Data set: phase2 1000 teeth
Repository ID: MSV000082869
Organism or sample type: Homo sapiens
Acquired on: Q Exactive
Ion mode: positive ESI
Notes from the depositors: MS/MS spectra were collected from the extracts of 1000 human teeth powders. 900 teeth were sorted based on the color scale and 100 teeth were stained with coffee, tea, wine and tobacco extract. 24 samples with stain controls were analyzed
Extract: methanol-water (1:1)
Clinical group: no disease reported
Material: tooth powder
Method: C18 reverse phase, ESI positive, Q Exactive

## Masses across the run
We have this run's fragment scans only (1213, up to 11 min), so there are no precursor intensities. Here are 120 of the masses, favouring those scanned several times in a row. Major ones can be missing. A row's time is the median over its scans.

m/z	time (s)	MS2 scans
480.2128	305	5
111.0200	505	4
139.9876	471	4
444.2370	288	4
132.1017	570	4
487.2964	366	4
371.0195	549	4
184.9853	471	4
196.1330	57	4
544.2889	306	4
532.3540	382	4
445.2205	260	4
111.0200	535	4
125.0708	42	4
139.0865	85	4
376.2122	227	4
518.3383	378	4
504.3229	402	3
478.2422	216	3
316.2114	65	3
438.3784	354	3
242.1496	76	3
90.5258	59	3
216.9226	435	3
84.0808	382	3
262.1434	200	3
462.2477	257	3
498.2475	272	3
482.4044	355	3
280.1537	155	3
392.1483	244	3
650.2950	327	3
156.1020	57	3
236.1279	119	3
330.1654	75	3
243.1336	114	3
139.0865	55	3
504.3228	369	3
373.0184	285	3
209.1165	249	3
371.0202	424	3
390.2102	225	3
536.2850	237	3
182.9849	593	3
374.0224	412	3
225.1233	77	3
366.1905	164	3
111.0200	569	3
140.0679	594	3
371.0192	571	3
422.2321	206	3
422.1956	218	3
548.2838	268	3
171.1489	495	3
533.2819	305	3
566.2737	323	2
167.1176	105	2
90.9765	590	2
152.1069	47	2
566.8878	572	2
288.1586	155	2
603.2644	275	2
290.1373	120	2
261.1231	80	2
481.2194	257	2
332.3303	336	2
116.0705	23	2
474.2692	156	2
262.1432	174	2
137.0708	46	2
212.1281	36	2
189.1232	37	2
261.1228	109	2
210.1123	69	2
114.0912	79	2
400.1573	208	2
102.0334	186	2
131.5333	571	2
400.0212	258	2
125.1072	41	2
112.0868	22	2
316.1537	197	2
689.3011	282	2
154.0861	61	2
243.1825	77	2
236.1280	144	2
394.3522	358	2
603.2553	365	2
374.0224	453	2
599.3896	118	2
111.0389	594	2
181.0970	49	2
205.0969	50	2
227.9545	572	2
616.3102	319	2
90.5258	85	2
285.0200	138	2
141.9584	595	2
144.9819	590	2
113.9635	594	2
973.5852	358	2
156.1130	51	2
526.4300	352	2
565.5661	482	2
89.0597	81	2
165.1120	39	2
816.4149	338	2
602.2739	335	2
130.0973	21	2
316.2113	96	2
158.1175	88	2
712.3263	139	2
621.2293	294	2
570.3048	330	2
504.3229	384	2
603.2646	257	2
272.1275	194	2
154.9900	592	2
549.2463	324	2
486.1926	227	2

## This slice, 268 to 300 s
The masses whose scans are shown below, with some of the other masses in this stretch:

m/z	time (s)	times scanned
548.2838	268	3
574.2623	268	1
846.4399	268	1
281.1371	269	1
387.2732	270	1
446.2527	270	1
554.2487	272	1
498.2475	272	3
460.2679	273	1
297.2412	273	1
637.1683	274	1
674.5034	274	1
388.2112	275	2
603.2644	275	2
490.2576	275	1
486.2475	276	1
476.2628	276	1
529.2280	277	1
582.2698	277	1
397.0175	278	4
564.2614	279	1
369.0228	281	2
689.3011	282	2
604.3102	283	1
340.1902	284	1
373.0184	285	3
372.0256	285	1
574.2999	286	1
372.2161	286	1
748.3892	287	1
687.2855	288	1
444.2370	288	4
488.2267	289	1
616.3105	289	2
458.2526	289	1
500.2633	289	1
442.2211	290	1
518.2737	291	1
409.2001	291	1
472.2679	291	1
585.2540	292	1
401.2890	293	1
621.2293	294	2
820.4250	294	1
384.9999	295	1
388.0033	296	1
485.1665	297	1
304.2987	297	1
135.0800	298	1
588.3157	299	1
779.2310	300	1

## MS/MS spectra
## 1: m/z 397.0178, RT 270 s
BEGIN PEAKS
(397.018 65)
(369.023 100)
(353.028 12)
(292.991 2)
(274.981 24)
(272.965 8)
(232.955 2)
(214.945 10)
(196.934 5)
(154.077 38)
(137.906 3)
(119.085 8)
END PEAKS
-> Losses from the precursor: CO to 369.023, CO2 to 353.028. Small ions: 119.085 C9H11+.

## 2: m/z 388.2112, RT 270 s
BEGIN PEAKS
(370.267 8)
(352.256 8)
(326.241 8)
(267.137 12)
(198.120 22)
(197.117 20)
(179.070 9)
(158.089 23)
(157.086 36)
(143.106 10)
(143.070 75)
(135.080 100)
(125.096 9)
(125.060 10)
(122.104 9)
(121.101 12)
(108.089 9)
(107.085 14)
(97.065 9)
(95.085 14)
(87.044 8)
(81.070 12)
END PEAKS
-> Ion formula probably C22H30NO5+.
Fragment ions: 267.137 C18H19O2+; 197.117 C11H17O3+; 179.070 C10H11O3+; 157.086 C8H13O3+; 143.106 C8H15O2+; 143.070 C7H11O3+; 135.080 C9H11O+; 125.096 C8H13O+; 125.060 C7H9O2+; 121.101 C9H13+; 107.085 C8H11+; 97.065 C6H9O+; 95.085 C7H11+; 87.044 C4H7O2+; 81.070 C6H9+

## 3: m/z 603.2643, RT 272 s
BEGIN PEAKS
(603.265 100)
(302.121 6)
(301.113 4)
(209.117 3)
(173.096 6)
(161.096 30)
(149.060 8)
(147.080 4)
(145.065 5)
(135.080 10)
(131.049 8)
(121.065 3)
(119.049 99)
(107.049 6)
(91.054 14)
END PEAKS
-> Ion formula probably C28H43O14+. This ion alone may not settle the call.
Fragment ions: 603.265 precursor; 301.113 C10H21O10+; 173.096 C12H13O+; 161.096 C11H13O+; 149.060 C9H9O2+; 147.080 C10H11O+; 145.065 C10H9O+; 135.080 C9H11O+; 131.049 C9H7O+; 119.049 C8H7O+; 107.049 C7H7O+; 91.054 C7H7+

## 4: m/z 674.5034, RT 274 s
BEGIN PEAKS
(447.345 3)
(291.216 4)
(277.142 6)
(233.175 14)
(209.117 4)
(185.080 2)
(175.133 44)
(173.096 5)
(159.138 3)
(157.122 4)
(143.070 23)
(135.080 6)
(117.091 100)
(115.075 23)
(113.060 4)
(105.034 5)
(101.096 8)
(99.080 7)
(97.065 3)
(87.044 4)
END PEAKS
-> [M+NH4]+ of C33H68O12; best candidate, uncertain: PPG (11), CC(O)COC(C)COC(C)COC(C)COC(C)COC(C)COC(C)COC(C)COC(C)COC(C)COC(C)CO. Likely class: Organooxygen compounds.
Candidates for C33H68O12 [M+NH4]+, with the chance of each: PPG (11), CC(O)COC(C)COC(C)COC(C)COC(C)COC(C)COC(C)COC(C)COC(C)COC(C)COC(C)CO 0.69; not listed 0.31
Fragment ions: 277.142 C16H21O4+; 233.175 C12H25O4+; 209.117 C12H17O3+; 175.133 C9H19O3+; 173.096 C12H13O+; 157.122 C9H17O2+; 143.070 C7H11O3+; 135.080 C9H11O+; 117.091 C6H13O2+; 115.075 C6H11O2+; 113.060 C6H9O2+; 105.034 C7H5O+; 101.096 C6H13O+; 99.080 C6H11O+

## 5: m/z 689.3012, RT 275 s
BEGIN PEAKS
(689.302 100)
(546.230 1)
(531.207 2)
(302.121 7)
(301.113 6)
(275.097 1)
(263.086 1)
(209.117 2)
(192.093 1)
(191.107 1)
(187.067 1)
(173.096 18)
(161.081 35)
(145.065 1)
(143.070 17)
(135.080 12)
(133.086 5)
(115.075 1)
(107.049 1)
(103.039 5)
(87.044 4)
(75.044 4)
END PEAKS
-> Tentative formulas, best first: C32H49O16+, score 0.60. If right, neutral C32H48O16, [M+H]+. Under C32H49O16+: peaks explained: 531.207 C24H35O13+, 301.113 C10H21O10+, 209.117 C12H17O3+, 173.096 C12H13O+, 161.081 C7H13O4+, 143.070 C7H11O3+, 135.080 C9H11O+, 133.086 C6H13O3+, 103.039 C4H7O3+, 87.044 C4H7O2+, 75.044 C3H7O2+.

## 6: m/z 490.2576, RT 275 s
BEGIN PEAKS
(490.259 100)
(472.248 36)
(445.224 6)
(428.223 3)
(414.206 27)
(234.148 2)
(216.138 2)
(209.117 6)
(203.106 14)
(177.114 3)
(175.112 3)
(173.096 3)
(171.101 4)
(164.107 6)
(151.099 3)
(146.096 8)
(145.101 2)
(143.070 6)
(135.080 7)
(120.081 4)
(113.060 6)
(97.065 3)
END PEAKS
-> Ion formula probably C30H36NO5+.
Fragment ions: 490.259 precursor; 472.248 C30H34NO4+; 445.224 C28H31NO4+•; 428.223 C28H30NO3+; 414.206 C27H28NO3+; 234.148 C14H20NO2+; 216.138 C14H18NO+; 209.117 C12H17O3+; 203.106 C13H15O2+; 175.112 C12H15O+; 173.096 C12H13O+; 171.101 C9H15O3+; 164.107 C10H14NO+; 146.096 C10H12N+; 145.101 C11H13+; 143.070 C7H11O3+; 135.080 C9H11O+; 120.081 C8H10N+; 113.060 C6H9O2+; 97.065 C6H9O+

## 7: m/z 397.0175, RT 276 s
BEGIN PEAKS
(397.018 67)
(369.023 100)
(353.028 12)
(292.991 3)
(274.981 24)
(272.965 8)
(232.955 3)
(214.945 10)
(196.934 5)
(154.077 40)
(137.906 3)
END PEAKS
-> Losses from the precursor: CO to 369.023, CO2 to 353.028. Tentative formulas, best first: C19H14BrN2O3+, score 0.12.

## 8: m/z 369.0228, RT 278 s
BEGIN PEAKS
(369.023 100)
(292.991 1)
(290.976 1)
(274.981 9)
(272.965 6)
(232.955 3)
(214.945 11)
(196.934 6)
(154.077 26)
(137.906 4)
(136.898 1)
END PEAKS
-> Likely inorganic or metal-containing ion.

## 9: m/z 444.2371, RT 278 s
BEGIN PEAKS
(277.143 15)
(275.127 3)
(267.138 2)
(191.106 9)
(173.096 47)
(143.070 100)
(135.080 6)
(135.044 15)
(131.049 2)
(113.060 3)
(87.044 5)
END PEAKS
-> [M+NH4]+ of C25H30O6, probably C=C(C)C(=O)OCC(O)COc1ccc(C(C)(C)c2ccc(OCC3CO3)cc2)cc1. Likely class: Benzene and substituted derivatives.
Candidates for C25H30O6 [M+NH4]+, with the chance of each: C=C(C)C(=O)OCC(O)COc1ccc(C(C)(C)c2ccc(OCC3CO3)cc2)cc1 0.71; not listed 0.29
Fragment ions: 277.143 C16H21O4+ (piece *C(C)(C)c1ccc(OCC(O)COC(=O)C(=C)C)cc1); 191.106 C12H15O2+ (piece *C(C)(C)c1ccc(OCC2CO2)cc1); 173.096 C12H13O+; 143.070 C7H11O3+ (piece *CC(O)COC(=O)C(=C)C); 135.080 C9H11O+; 135.044 C8H7O2+; 87.044 C4H7O2+ (piece *OC(=O)C(=C)C)

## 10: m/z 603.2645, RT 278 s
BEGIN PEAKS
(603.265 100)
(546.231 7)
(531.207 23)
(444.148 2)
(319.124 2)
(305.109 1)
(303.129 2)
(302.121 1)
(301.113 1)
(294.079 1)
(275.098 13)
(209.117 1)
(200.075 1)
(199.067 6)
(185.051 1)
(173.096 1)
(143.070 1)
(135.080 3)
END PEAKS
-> Ion formula probably C28H43O14+. This ion alone may not settle the call.
Fragment ions: 603.265 precursor; 546.231 C25H38O13+•; 531.207 C24H35O13+; 319.124 C10H23O11+; 303.129 C10H23O10+; 301.113 C10H21O10+; 275.098 C8H19O10+; 209.117 C12H17O3+; 143.070 C7H11O3+; 135.080 C9H11O+

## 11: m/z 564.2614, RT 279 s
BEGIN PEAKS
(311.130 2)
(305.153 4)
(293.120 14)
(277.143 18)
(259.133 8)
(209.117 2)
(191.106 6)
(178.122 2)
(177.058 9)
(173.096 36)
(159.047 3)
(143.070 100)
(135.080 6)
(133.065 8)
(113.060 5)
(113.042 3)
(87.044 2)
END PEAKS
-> Tentative formulas, best first: C29H42NO8S+, score 0.55. Under C29H42NO8S+: assigned product ions: 293.120 C16H21O3S+, 277.143 C16H21O4+, 259.133 C16H19O3+, 191.106 C12H15O2+, 177.058 C7H13O3S+, 173.096 C12H13O+, 143.070 C7H11O3+, 135.080 C9H11O+, 133.065 C9H9O+, 113.060 C6H9O2+.

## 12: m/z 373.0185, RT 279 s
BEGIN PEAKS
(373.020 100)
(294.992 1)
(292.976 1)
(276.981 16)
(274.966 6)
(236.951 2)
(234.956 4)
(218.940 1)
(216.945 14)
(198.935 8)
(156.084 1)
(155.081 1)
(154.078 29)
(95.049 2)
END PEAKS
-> Likely inorganic or metal-containing ion.

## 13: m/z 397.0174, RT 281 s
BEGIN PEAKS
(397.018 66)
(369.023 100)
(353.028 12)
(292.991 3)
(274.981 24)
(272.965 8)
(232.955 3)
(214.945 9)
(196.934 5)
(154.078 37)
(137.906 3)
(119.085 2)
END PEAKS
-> Losses from the precursor: CO to 369.023, CO2 to 353.028. Tentative formulas, best first: C19H14BrN2O3+, score 0.12.

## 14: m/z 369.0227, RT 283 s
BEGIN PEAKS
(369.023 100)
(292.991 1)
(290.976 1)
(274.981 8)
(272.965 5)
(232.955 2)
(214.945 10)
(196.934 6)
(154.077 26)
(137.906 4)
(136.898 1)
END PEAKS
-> Likely inorganic or metal-containing ion.

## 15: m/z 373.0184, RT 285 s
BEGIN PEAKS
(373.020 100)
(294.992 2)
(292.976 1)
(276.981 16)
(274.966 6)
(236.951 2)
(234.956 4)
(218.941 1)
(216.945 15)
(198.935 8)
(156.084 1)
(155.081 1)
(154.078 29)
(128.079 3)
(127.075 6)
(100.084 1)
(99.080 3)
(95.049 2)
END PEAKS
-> Likely inorganic or metal-containing ion.

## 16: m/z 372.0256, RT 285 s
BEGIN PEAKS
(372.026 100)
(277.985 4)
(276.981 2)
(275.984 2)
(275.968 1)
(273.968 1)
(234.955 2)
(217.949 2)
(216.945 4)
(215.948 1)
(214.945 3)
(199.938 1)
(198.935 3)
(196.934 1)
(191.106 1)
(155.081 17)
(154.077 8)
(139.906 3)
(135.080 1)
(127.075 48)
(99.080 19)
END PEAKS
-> Likely inorganic or metal-containing ion. A better scan would help confirm this.

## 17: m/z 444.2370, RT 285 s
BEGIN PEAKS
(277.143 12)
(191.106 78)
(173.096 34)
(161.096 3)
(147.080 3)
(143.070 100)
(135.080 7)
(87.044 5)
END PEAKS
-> [M+NH4]+ of C25H30O6, probably C=C(C)C(=O)OCC(O)COc1ccc(C(C)(C)c2ccc(OCC3CO3)cc2)cc1. Likely class: Benzene and substituted derivatives.
Candidates for C25H30O6 [M+NH4]+, with the chance of each: C=C(C)C(=O)OCC(O)COc1ccc(C(C)(C)c2ccc(OCC3CO3)cc2)cc1 0.73; not listed 0.27
Fragment ions: 277.143 C16H21O4+ (piece *C(C)(C)c1ccc(OCC(O)COC(=O)C(=C)C)cc1); 191.106 C12H15O2+ (piece *C(C)(C)c1ccc(OCC2CO2)cc1); 173.096 C12H13O+; 143.070 C7H11O3+ (piece *CC(O)COC(=O)C(=C)C); 135.080 C9H11O+; 87.044 C4H7O2+ (piece *OC(=O)C(=C)C)

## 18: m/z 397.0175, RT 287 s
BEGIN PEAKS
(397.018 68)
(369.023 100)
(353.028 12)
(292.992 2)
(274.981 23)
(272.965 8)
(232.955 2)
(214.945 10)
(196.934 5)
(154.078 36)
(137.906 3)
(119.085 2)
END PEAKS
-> Losses from the precursor: CO to 369.023, CO2 to 353.028. Tentative formulas, best first: C19H14BrN2O3+, score 0.12.

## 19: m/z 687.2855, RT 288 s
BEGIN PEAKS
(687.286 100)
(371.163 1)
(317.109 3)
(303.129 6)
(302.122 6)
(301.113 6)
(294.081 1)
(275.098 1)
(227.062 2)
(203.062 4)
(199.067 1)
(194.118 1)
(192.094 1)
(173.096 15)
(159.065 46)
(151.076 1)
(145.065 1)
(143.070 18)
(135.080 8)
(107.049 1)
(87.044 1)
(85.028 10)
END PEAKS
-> Small ions: 143.070 C7H11O3+, 85.028 C4H5O2+.

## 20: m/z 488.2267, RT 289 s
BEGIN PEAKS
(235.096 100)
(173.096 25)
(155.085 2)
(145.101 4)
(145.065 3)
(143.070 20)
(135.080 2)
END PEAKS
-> Likely formula C26H30O8 ([M+NH4]+, ion C26H34NO8+). Likely class: Benzene and substituted derivatives.
Candidates for C26H30O8 [M+NH4]+, with the chance of each: C=C(C)C(=O)OCC(O)COc1ccc(C(C)(C)c2ccc(OCC3COC(=O)O3)cc2)cc1 (in silico) 0.22; not listed 0.78
Fragment ions: 235.096 C13H15O4+; 173.096 C12H13O+; 143.070 C7H11O3+

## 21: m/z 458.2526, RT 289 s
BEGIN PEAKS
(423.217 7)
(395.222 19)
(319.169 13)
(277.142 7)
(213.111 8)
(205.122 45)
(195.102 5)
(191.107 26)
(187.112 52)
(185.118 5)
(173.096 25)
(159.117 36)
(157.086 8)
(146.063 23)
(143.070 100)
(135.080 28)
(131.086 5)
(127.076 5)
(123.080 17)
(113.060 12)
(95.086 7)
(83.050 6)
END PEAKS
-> Likely formula C26H32O6 ([M+NH4]+, ion C26H36NO6+). Likely class: Benzene and substituted derivatives.
Fragment ions: 423.217 C26H31O5+; 395.222 C25H31O4+; 277.142 C16H21O4+; 213.111 C11H17O4+; 205.122 C13H17O2+; 195.102 C11H15O3+; 191.107 C12H15O2+; 187.112 C13H15O+; 185.118 C10H17O3+; 173.096 C12H13O+; 159.117 C12H15+; 157.086 C8H13O3+; 143.070 C7H11O3+; 135.080 C9H11O+; 131.086 C10H11+; 127.076 C7H11O2+; 123.080 C8H11O+; 113.060 C6H9O2+; 95.086 C7H11+; 83.050 C5H7O+

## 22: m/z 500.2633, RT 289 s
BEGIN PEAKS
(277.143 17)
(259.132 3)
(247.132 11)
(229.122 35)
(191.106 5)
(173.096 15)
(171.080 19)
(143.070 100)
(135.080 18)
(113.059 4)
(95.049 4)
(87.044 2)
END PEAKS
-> Likely formula C28H34O7 ([M+NH4]+, ion C28H38NO7+). Likely class: Benzene and substituted derivatives.
Fragment ions: 277.143 C16H21O4+; 247.132 C15H19O3+; 229.122 C15H17O2+; 191.106 C12H15O2+; 173.096 C12H13O+; 171.080 C12H11O+; 143.070 C7H11O3+; 135.080 C9H11O+; 113.059 C6H9O2+

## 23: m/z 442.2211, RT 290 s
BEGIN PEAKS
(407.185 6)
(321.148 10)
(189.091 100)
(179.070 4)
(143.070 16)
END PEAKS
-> Ion formula C25H32NO6+; adduct and structure open. Likely class: Benzene and substituted derivatives.
Fragment ions: 407.185 C25H27O5+; 321.148 C21H21O3+; 189.091 C12H13O2+; 179.070 C10H11O3+; 143.070 C7H11O3+

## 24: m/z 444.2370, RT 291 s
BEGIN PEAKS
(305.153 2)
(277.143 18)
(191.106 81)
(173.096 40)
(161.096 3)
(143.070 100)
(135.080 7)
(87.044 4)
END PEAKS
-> [M+NH4]+ of C25H30O6, probably C=C(C)C(=O)OCC(O)COc1ccc(C(C)(C)c2ccc(OCC3CO3)cc2)cc1. Likely class: Benzene and substituted derivatives.
Candidates for C25H30O6 [M+NH4]+, with the chance of each: C=C(C)C(=O)OCC(O)COc1ccc(C(C)(C)c2ccc(OCC3CO3)cc2)cc1 0.73; not listed 0.27
Fragment ions: 277.143 C16H21O4+ (piece *C(C)(C)c1ccc(OCC(O)COC(=O)C(=C)C)cc1); 191.106 C12H15O2+ (piece *C(C)(C)c1ccc(OCC2CO2)cc1); 173.096 C12H13O+; 143.070 C7H11O3+ (piece *CC(O)COC(=O)C(=C)C); 135.080 C9H11O+; 87.044 C4H7O2+ (piece *OC(=O)C(=C)C)

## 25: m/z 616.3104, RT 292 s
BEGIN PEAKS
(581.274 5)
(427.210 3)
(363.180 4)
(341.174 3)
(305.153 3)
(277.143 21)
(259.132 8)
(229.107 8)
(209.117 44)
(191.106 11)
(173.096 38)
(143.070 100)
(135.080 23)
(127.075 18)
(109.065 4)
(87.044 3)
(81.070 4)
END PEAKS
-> Likely formula C33H42O10 ([M+NH4]+, ion C33H46NO10+). Likely class: Benzene and substituted derivatives. A better scan would help confirm this.
Fragment ions: 581.274 C33H41O9+; 277.143 C16H21O4+; 259.132 C16H19O3+; 229.107 C11H17O5+; 209.117 C12H17O3+; 191.106 C12H15O2+; 173.096 C12H13O+; 143.070 C7H11O3+; 135.080 C9H11O+; 127.075 C7H11O2+; 109.065 C7H9O+; 81.070 C6H9+

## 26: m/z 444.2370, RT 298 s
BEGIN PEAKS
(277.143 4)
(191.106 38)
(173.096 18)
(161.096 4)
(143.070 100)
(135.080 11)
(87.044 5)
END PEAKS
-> [M+NH4]+ of C25H30O6, probably C=C(C)C(=O)OCC(O)COc1ccc(C(C)(C)c2ccc(OCC3CO3)cc2)cc1. Likely class: Benzene and substituted derivatives.
Candidates for C25H30O6 [M+NH4]+, with the chance of each: C=C(C)C(=O)OCC(O)COc1ccc(C(C)(C)c2ccc(OCC3CO3)cc2)cc1 0.73; not listed 0.27
Fragment ions: 277.143 C16H21O4+ (piece *C(C)(C)c1ccc(OCC(O)COC(=O)C(=C)C)cc1); 191.106 C12H15O2+ (piece *C(C)(C)c1ccc(OCC2CO2)cc1); 173.096 C12H13O+; 143.070 C7H11O3+ (piece *CC(O)COC(=O)C(=C)C); 135.080 C9H11O+; 87.044 C4H7O2+ (piece *OC(=O)C(=C)C)

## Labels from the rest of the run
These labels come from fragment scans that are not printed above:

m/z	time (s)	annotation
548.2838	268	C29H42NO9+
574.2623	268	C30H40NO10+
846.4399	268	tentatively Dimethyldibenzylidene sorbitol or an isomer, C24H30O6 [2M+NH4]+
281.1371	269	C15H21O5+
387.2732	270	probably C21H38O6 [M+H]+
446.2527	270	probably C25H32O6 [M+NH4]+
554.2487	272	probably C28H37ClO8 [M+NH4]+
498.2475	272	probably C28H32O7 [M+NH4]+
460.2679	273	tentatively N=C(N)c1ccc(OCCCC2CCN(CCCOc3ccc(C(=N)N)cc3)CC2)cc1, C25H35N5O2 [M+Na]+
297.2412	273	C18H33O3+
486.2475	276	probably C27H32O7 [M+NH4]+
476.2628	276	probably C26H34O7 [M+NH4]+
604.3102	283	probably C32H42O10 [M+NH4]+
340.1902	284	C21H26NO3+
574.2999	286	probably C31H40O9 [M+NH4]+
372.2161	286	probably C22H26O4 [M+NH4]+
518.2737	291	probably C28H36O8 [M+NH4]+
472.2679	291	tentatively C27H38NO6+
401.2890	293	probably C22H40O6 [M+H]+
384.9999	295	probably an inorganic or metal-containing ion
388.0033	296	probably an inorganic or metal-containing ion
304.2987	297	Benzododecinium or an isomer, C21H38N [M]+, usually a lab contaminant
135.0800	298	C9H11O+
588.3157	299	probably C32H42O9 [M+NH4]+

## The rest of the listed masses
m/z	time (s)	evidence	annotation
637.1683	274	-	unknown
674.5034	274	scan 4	tentatively PPG (11), C33H68O12 [M+NH4]+, usually a lab contaminant
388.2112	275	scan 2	tentatively C22H30NO5+
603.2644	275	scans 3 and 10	tentatively C28H43O14+
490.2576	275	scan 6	tentatively C30H36NO5+
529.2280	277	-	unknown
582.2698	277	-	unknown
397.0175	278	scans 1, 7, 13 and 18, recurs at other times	unknown (perhaps background, or a peak's tail)
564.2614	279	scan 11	unknown
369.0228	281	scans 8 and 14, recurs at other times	probably an inorganic or metal-containing ion (perhaps background, or a peak's tail)
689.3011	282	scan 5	unknown
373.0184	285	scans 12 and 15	probably an inorganic or metal-containing ion
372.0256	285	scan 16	probably an inorganic or metal-containing ion
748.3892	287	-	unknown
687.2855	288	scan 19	unknown
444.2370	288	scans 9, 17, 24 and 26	likely C=C(C)C(=O)OCC(O)COc1ccc(C(C)(C)c2ccc(OCC3CO3)cc2)cc1, C25H30O6 [M+NH4]+
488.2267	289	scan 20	probably C26H30O8 [M+NH4]+
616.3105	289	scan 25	probably C33H42O10 [M+NH4]+
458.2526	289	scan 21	probably C26H32O6 [M+NH4]+
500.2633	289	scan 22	probably C28H34O7 [M+NH4]+
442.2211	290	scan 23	C25H32NO6+
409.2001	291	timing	probably [M+H-H2O]+ of the molecule that gives 444.2370 (C25H30O6)
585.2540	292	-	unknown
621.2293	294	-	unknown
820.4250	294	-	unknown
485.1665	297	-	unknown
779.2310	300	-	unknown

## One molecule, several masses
- At 288 s, 2 masses probably come from one molecule, likely C=C(C)C(=O)OCC(O)COc1ccc(C(C)(C)c2ccc(OCC3CO3)cc2)cc1 (C25H30O6): 444.2370 [M+NH4]+ and 409.2001 [M+H-H2O]+.